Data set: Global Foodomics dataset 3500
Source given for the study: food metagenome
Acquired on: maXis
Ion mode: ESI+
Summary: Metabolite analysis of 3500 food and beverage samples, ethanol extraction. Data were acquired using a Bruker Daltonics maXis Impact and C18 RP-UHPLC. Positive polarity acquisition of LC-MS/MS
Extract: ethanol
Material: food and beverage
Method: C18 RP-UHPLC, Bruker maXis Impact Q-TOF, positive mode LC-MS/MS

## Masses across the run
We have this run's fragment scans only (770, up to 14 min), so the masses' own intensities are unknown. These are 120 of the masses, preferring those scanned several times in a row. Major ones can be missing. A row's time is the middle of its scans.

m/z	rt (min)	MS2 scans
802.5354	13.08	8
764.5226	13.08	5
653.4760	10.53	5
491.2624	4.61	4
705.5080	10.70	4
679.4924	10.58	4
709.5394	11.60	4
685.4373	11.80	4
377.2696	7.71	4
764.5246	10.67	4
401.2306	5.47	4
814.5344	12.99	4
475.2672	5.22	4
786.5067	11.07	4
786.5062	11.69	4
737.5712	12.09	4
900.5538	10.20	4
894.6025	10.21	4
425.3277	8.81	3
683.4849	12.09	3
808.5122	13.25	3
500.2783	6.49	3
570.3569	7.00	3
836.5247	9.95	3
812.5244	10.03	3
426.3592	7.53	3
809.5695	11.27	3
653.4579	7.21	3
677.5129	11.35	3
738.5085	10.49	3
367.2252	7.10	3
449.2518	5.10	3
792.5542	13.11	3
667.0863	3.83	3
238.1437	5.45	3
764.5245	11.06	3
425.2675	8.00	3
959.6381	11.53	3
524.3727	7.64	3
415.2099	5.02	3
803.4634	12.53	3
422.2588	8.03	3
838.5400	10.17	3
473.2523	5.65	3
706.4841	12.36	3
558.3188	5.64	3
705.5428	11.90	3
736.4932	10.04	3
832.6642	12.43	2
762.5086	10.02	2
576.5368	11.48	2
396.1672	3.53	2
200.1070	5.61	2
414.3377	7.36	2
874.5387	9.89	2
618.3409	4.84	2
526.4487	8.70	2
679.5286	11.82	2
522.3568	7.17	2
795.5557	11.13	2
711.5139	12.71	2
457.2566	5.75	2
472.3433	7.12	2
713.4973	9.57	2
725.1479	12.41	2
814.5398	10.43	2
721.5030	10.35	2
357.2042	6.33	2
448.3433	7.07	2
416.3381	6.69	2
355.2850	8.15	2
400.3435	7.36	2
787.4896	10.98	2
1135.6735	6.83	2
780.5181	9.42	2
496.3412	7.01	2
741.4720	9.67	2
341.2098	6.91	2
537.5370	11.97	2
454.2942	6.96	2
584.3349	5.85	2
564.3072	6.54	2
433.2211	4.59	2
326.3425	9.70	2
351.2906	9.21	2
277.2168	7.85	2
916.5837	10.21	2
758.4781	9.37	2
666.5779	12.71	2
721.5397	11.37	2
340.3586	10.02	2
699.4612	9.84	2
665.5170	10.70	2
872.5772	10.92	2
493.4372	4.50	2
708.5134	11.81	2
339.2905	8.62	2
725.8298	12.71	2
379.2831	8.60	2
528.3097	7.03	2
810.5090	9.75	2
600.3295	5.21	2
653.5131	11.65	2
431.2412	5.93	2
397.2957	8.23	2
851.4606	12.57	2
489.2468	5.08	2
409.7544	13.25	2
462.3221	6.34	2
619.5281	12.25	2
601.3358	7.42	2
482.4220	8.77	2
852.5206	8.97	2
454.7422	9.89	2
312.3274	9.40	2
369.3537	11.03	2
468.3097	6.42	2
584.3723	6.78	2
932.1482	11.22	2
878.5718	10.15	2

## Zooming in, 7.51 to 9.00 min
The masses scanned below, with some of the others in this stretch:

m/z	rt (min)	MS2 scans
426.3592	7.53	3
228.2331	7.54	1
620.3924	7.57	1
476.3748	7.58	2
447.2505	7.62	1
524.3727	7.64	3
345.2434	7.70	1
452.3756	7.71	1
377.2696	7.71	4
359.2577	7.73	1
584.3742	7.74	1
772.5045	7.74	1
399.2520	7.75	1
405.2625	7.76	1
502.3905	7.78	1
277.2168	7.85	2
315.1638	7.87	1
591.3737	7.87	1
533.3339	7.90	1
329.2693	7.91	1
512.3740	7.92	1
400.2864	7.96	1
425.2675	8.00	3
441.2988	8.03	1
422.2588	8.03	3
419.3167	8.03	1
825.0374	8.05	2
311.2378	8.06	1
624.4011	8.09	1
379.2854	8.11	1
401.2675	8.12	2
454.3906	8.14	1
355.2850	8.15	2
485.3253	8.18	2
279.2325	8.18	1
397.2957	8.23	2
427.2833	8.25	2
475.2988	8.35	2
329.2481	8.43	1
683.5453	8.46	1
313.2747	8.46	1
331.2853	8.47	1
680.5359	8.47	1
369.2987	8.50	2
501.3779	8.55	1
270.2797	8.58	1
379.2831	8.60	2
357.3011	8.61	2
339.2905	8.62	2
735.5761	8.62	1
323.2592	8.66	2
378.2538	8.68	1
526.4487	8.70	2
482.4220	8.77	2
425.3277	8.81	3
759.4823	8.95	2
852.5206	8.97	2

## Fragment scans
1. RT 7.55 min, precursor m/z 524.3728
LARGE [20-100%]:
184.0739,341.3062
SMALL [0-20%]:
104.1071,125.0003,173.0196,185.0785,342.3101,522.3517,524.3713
Fragments are those of a lysophosphatidylcholine. Mass fits LPC 18:0, C26H54NO7P, as [M+H]+.
Peaks: 104.1071 = C5H14NO+; 125.0003 = C2H6O4P+; 341.3062 = C21H41O3+; 524.3713 = C26H55NO7P+ (precursor)

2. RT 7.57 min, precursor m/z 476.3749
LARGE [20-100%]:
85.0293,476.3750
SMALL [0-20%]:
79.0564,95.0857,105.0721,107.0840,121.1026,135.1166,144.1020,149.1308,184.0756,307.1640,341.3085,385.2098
Formula candidates: C29H50NO4+ 0.69. The first would be C29H49NO4 as [M+H]+. If C29H50NO4+: fragment formulas: 144.1020 C7H14NO2+, 135.1166 C10H15+, 95.0857 C7H11+, 85.0293 C4H5O2+.

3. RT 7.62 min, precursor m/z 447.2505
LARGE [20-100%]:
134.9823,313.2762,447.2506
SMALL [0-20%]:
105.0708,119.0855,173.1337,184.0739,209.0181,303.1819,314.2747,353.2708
Best ion formula, uncertain: C20H41NaO7P+.

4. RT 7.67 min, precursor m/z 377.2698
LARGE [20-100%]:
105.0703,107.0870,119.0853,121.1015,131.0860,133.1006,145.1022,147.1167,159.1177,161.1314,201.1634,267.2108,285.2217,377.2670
Low-mass fragments fit 159.1177 C12H15+, 147.1167 C11H15+, 145.1022 C11H13+, 131.0860 C10H11+, 121.1015 C9H13+, 119.0853 C9H11+, 105.0703 C8H9+.

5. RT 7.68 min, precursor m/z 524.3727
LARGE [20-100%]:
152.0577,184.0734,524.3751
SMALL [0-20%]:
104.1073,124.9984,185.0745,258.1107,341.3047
lysophosphatidylcholine; LPC 18:0; C26H54NO7P; [M+H]+.
Peaks: 104.1073 = C5H14NO+; 258.1107 = C8H21NO6P+; 341.3047 = C21H41O3+; 524.3751 = C26H55NO7P+ (precursor)

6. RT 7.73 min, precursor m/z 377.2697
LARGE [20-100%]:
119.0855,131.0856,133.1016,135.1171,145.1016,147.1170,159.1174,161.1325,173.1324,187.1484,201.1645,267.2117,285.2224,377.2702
Ion formula C23H37O4+; adduct and structure open.
Peaks: 119.0855 = C9H11+; 131.0856 = C10H11+; 133.1016 = C10H13+; 135.1171 = C10H15+; 145.1016 = C11H13+; 147.1170 = C11H15+; 159.1174 = C12H15+; 161.1325 = C12H17+; 173.1324 = C13H17+; 187.1484 = C14H19+; 201.1645 = C15H21+; 267.2117 = C20H27+; 285.2224 = C20H29O+ (loss of C3H8O3); 377.2702 = C23H37O4+ (precursor)

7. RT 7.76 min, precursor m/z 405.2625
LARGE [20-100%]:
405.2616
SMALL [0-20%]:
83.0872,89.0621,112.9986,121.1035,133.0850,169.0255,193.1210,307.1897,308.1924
C22H38NaO5+; most likely C22H38O5 as [M+Na]+. No structure assigned.
Ranked candidates for C22H38O5 [M+Na]+: misoprostol, CCCCC(C)(O)CC=CC1C(O)CC(=O)C1CCCCCCC(=O)OC, p=11%; not listed, p=89%
Peaks: 193.1210 = C10H18NaO2+; 307.1897 = C16H28NaO4+ (loss of C6H10O); 405.2616 = C22H38NaO5+ (precursor)

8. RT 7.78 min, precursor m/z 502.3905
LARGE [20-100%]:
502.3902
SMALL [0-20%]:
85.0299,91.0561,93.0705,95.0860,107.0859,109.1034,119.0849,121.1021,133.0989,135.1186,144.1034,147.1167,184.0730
acylcarnitine; CAR 24:5; C31H51NO4; [M+H]+. The chain is known only by its carbons and double bonds.
Peaks: 93.0705 = C7H9+; 95.0860 = C7H11+; 107.0859 = C8H11+; 119.0849 = C9H11+; 121.1021 = C9H13+; 147.1167 = C11H15+; 502.3902 = C31H52NO4+ (precursor)

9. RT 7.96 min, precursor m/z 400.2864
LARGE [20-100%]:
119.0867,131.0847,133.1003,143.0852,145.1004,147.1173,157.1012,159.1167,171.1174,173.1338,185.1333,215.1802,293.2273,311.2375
Ion formula C25H38NO3+; adduct and structure open. Likely class: Carboxylic acids and derivatives.
Peaks: 119.0867 = C9H11+; 143.0852 = C11H11+; 147.1173 = C11H15+; 157.1012 = C12H13+; 159.1167 = C12H15+; 171.1174 = C13H15+; 173.1338 = C13H17+; 185.1333 = C14H17+; 215.1802 = C16H23+; 293.2273 = C22H29+; 311.2375 = C22H31O+ (loss of C3H7NO2)

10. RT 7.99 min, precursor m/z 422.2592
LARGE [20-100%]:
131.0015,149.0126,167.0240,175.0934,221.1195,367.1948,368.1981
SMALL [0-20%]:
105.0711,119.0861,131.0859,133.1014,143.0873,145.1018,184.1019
Low-mass fragments fit 145.1018 C11H13+, 133.1014 C10H13+, 131.0859 C10H11+, 119.0861 C9H11+.

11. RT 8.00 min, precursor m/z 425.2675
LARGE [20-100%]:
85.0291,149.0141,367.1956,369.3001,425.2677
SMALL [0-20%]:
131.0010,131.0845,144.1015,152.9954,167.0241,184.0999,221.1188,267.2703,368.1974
Best ion formula, uncertain: C20H42O7P+. A better scan would help confirm this.

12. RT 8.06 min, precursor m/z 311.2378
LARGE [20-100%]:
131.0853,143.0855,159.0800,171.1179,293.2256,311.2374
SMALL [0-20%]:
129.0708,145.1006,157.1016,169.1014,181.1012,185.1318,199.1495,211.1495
Best ion formula, uncertain: C22H31O+.
Peaks: 129.0708 = C10H9+; 131.0853 = C10H11+; 143.0855 = C11H11+; 145.1006 = C11H13+; 157.1016 = C12H13+; 159.0800 = C11H11O+; 169.1014 = C13H13+; 171.1179 = C13H15+; 181.1012 = C14H13+; 199.1495 = C15H19+; 211.1495 = C16H19+; 311.2374 = C22H31O+ (precursor)

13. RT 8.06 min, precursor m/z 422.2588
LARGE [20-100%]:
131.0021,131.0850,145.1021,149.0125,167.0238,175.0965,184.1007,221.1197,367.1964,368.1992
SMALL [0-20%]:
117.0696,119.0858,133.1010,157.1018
Low-mass fragments fit 157.1018 C12H13+, 145.1021 C11H13+, 133.1010 C10H13+, 119.0858 C9H11+, 117.0696 C9H9+.

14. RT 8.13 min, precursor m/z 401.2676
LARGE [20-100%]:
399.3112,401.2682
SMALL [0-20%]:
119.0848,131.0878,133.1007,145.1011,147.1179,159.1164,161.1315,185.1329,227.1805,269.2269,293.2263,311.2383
Best ion formula, uncertain: C23H38NaO4+.
Peaks: 133.1007 = C10H13+; 145.1011 = C11H13+; 147.1179 = C11H15+; 159.1164 = C12H15+; 185.1329 = C14H17+; 227.1805 = C17H23+; 269.2269 = C20H29+; 293.2263 = C22H29+; 311.2383 = C22H31O+; 401.2682 = C23H38NaO4+ (precursor)

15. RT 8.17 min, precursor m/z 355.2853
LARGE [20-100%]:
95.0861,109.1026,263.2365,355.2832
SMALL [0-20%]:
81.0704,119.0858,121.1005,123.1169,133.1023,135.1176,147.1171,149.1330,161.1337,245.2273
C21H39O4+; most likely C21H38O4 as [M+H]+. No structure assigned.
Peaks: 81.0704 = C6H9+; 95.0861 = C7H11+; 119.0858 = C9H11+; 121.1005 = C9H13+; 123.1169 = C9H15+; 133.1023 = C10H13+; 135.1176 = C10H15+; 147.1171 = C11H15+; 149.1330 = C11H17+; 161.1337 = C12H17+; 245.2273 = C18H29+; 355.2832 = C21H39O4+ (precursor)

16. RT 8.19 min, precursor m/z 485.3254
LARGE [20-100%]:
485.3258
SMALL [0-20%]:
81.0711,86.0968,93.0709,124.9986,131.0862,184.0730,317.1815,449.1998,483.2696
Low-mass fragments fit 131.0862 C10H11+, 86.0968 C5H12N+.

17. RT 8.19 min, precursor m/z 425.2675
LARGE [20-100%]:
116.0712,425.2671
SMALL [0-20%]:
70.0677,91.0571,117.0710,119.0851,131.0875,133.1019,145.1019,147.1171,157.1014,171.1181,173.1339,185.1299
Best ion formula, uncertain: C25H38NaO4+.

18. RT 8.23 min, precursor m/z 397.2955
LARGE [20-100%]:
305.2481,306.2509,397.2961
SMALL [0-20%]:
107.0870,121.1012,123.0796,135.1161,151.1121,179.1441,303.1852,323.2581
C23H41O5+; most likely C23H40O5 as [M+H]+. No structure assigned. Likely class: Fatty Acyls.
Ranked candidates for C23H40O5 [M+H]+: CCCc1oc(CCCCCCCCCCC(=O)OCC(O)CO)c(C)c1C (in silico), p=14%; CCCc1oc(CCCCCCCCCCC(=O)OC(CO)CO)c(C)c1C (in silico), p=8%; not listed, p=78%
Peaks: 121.1012 = C9H13+; 151.1121 = C10H15O+; 179.1441 = C12H19O+; 305.2481 = C20H33O2+ (loss of C3H8O3); 323.2581 = C20H35O3+ (loss of C3H6O2); 397.2961 = C23H41O5+ (precursor)

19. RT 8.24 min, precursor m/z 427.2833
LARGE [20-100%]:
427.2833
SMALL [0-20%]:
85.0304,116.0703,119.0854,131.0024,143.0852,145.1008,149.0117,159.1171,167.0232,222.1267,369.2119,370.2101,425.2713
Ion formula C25H40NaO4+; adduct and structure open. This ion alone may not settle the call.

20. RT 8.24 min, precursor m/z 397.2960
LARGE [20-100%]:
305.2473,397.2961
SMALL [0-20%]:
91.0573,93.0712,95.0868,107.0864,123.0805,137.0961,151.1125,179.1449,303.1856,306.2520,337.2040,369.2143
C23H41O5+; most likely C23H40O5 as [M+H]+. No structure assigned. Likely class: Fatty Acyls. A better scan would help confirm this.
Ranked candidates for C23H40O5 [M+H]+: CCCCCc1oc(CCCCCCCCC(=O)OCC(O)CO)c(C)c1C (in silico), p=12%; CCCCCc1oc(CCCCCCCCC(=O)OC(CO)CO)c(C)c1C (in silico), p=6%; not listed, p=82%
Peaks: 107.0864 = C8H11+; 123.0805 = C8H11O+; 137.0961 = C9H13O+; 151.1125 = C10H15O+; 305.2473 = C20H33O2+ (loss of C3H8O3); 397.2961 = C23H41O5+ (precursor)

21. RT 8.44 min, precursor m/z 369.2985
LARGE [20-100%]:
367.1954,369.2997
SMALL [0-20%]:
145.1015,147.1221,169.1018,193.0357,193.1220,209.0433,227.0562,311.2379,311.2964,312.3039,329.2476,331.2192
Low-mass fragments fit 169.1018 C13H13+, 145.1015 C11H13+.

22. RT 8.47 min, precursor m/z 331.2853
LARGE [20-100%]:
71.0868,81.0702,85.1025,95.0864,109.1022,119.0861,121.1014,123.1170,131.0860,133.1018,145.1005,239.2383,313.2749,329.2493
Likely the lipid MG 16:0 (C19H38O4, [M+H]+).
Peaks: 81.0702 = C6H9+; 95.0864 = C7H11+; 109.1022 = C8H13+; 119.0861 = C9H11+; 121.1014 = C9H13+; 123.1170 = C9H15+; 131.0860 = C10H11+; 133.1018 = C10H13+; 239.2383 = C16H31O+ (loss of C3H8O3); 313.2749 = C19H37O3+ (loss of H2O)

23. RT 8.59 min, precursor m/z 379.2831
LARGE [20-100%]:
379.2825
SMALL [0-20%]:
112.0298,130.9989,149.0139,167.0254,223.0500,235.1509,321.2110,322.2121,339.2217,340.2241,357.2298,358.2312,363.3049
Ion formula C21H40NaO4+; adduct and structure open. This ion alone may not settle the call.

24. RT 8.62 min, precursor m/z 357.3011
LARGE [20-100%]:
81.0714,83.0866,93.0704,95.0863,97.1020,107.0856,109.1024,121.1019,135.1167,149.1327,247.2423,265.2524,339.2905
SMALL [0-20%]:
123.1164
C21H40O4, seen as [M+H]+: MG 18:1. The chain is known only by its carbons and double bonds. (monoacylglycerol).
Peaks: 83.0866 = C6H11+; 93.0704 = C7H9+; 95.0863 = C7H11+; 97.1020 = C7H13+; 107.0856 = C8H11+; 109.1024 = C8H13+; 121.1019 = C9H13+; 123.1164 = C9H15+; 135.1167 = C10H15+; 149.1327 = C11H17+; 247.2423 = C18H31+; 265.2524 = C18H33O+ (loss of C3H8O3); 339.2905 = C21H39O3+ (loss of H2O)

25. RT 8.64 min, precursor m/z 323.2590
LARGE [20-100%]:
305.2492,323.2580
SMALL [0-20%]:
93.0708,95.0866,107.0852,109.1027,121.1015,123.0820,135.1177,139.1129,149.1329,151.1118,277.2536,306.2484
C20H35O3+; most likely C20H34O3 as [M+H]+. No structure assigned.
Ranked candidates for C20H34O3 [M+H]+: CCCc1oc(CCCCCCCCCCC(=O)O)c(C)c1C, p=47%; CC1=C(CCC(C)CCCC(C)CC(=O)O)C(C)(C)CCC1=O, p=4%; not listed, p=49%
Peaks: 93.0708 = C7H9+; 95.0866 = C7H11+; 107.0852 = C8H11+; 121.1015 = C9H13+; 135.1177 = C10H15+; 139.1129 = C9H15O+; 149.1329 = C11H17+; 151.1118 = C10H15O+; 277.2536 = C19H33O+ (loss of CH2O2); 305.2492 = C20H33O2+ (loss of H2O); 323.2580 = C20H35O3+ (precursor)

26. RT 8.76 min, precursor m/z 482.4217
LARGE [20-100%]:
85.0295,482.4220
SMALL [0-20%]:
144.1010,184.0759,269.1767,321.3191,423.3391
Ion formula C29H56NO4+; adduct and structure open. Likely class: Fatty Acyls. A better scan would help confirm this.
Peaks: 85.0295 = C4H5O2+; 482.4220 = C29H56NO4+ (precursor)

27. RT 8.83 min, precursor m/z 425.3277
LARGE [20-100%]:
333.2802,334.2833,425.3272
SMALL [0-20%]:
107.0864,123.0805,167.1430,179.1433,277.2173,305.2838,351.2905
C25H45O5+; most likely C25H44O5 as [M+H]+. No structure assigned. Likely class: Fatty Acyls.
Ranked candidates for C25H44O5 [M+H]+: CCCCCc1oc(CCCCCCCCCCC(=O)OCC(O)CO)c(C)c1C (in silico), p=16%; CCCCCc1oc(CCCCCCCCCCC(=O)OC(CO)CO)c(C)c1C (in silico), p=5%; not listed, p=79%
Peaks: 107.0864 = C8H11+; 123.0805 = C8H11O+; 167.1430 = C11H19O+; 179.1433 = C12H19O+; 277.2173 = C18H29O2+; 305.2838 = C21H37O+; 333.2802 = C22H37O2+ (loss of C3H8O3); 351.2905 = C22H39O3+ (loss of C3H6O2); 425.3272 = C25H45O5+ (precursor)

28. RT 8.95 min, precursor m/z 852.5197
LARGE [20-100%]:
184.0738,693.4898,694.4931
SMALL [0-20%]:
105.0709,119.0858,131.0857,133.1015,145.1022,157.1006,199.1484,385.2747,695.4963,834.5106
Low-mass fragments fit 145.1022 C11H13+, 131.0857 C10H11+.

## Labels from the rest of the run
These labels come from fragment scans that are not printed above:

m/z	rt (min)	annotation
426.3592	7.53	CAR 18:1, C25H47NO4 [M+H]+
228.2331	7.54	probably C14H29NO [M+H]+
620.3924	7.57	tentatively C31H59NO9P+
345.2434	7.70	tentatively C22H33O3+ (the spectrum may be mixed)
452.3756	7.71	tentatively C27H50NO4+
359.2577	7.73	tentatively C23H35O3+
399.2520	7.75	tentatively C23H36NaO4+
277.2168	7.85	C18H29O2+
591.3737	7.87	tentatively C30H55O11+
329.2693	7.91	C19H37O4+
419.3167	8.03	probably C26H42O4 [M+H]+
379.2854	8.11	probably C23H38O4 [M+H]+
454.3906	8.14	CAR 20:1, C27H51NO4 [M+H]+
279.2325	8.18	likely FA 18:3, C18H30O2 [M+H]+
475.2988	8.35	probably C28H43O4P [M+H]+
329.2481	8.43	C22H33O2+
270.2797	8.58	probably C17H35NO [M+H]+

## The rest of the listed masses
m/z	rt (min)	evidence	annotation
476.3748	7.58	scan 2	unknown
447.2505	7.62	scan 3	tentatively C20H41NaO7P+
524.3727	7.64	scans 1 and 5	LPC 18:0, C26H54NO7P [M+H]+
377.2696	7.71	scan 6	C23H37O4+
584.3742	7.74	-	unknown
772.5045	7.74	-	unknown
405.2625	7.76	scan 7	probably C22H38O5 [M+Na]+
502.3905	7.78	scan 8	CAR 24:5, C31H51NO4 [M+H]+
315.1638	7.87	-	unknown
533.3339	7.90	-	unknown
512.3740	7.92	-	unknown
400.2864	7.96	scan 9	C25H38NO3+
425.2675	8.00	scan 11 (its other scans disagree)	tentatively C20H42O7P+
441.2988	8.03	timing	probably [M+Na]+ of the molecule that gives 419.3167 (C26H42O4)
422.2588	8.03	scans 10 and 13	unknown
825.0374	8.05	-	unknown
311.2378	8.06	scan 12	tentatively C22H31O+
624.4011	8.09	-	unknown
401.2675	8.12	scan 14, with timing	probably [M+Na]+ of the molecule that gives 379.2854 (C23H38O4)
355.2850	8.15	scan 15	probably C21H38O4 [M+H]+
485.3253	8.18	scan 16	unknown
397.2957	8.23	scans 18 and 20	probably C23H40O5 [M+H]+
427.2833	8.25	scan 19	probably C25H40NaO4+
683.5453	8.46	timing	probably [2M+Na]+ of the molecule that gives 331.2853 (likely MG 16:0)
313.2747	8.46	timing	probably [M+H-H2O]+ of the molecule that gives 331.2853 (likely MG 16:0)
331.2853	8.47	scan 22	likely MG 16:0, C19H38O4 [M+H]+
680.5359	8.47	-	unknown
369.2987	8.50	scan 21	unknown
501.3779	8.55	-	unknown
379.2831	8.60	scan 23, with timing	probably [M+Na]+ of the molecule that gives 357.3011 (putatively MG 18:1)
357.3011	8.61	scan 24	putatively MG 18:1, C21H40O4 [M+H]+
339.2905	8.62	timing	probably [M+H-H2O]+ of the molecule that gives 357.3011 (putatively MG 18:1)
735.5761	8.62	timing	probably [2M+Na]+ of the molecule that gives 357.3011 (putatively MG 18:1)
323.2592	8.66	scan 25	probably C20H34O3 [M+H]+
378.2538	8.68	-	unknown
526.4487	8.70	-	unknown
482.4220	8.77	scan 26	probably C29H56NO4+
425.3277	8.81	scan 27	probably C25H44O5 [M+H]+
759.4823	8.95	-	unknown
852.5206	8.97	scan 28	unknown

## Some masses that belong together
- At 8.03 min, 2 masses probably come from one molecule, C26H42O4: 419.3167 [M+H]+ and 441.2988 [M+Na]+.
- At 8.11 min, 2 masses probably come from one molecule, C23H38O4: 379.2854 [M+H]+ and 401.2675 [M+Na]+.
- At 8.47 min, 3 masses probably come from one molecule, likely MG 16:0 (C19H38O4): 331.2853 [M+H]+, 313.2747 [M+H-H2O]+ and 683.5453 [2M+Na]+.
- At 8.61 min, 4 masses probably come from one molecule, putatively MG 18:1 (C21H40O4): 357.3011 [M+H]+, 379.2831 [M+Na]+, 339.2905 [M+H-H2O]+ and 735.5761 [2M+Na]+.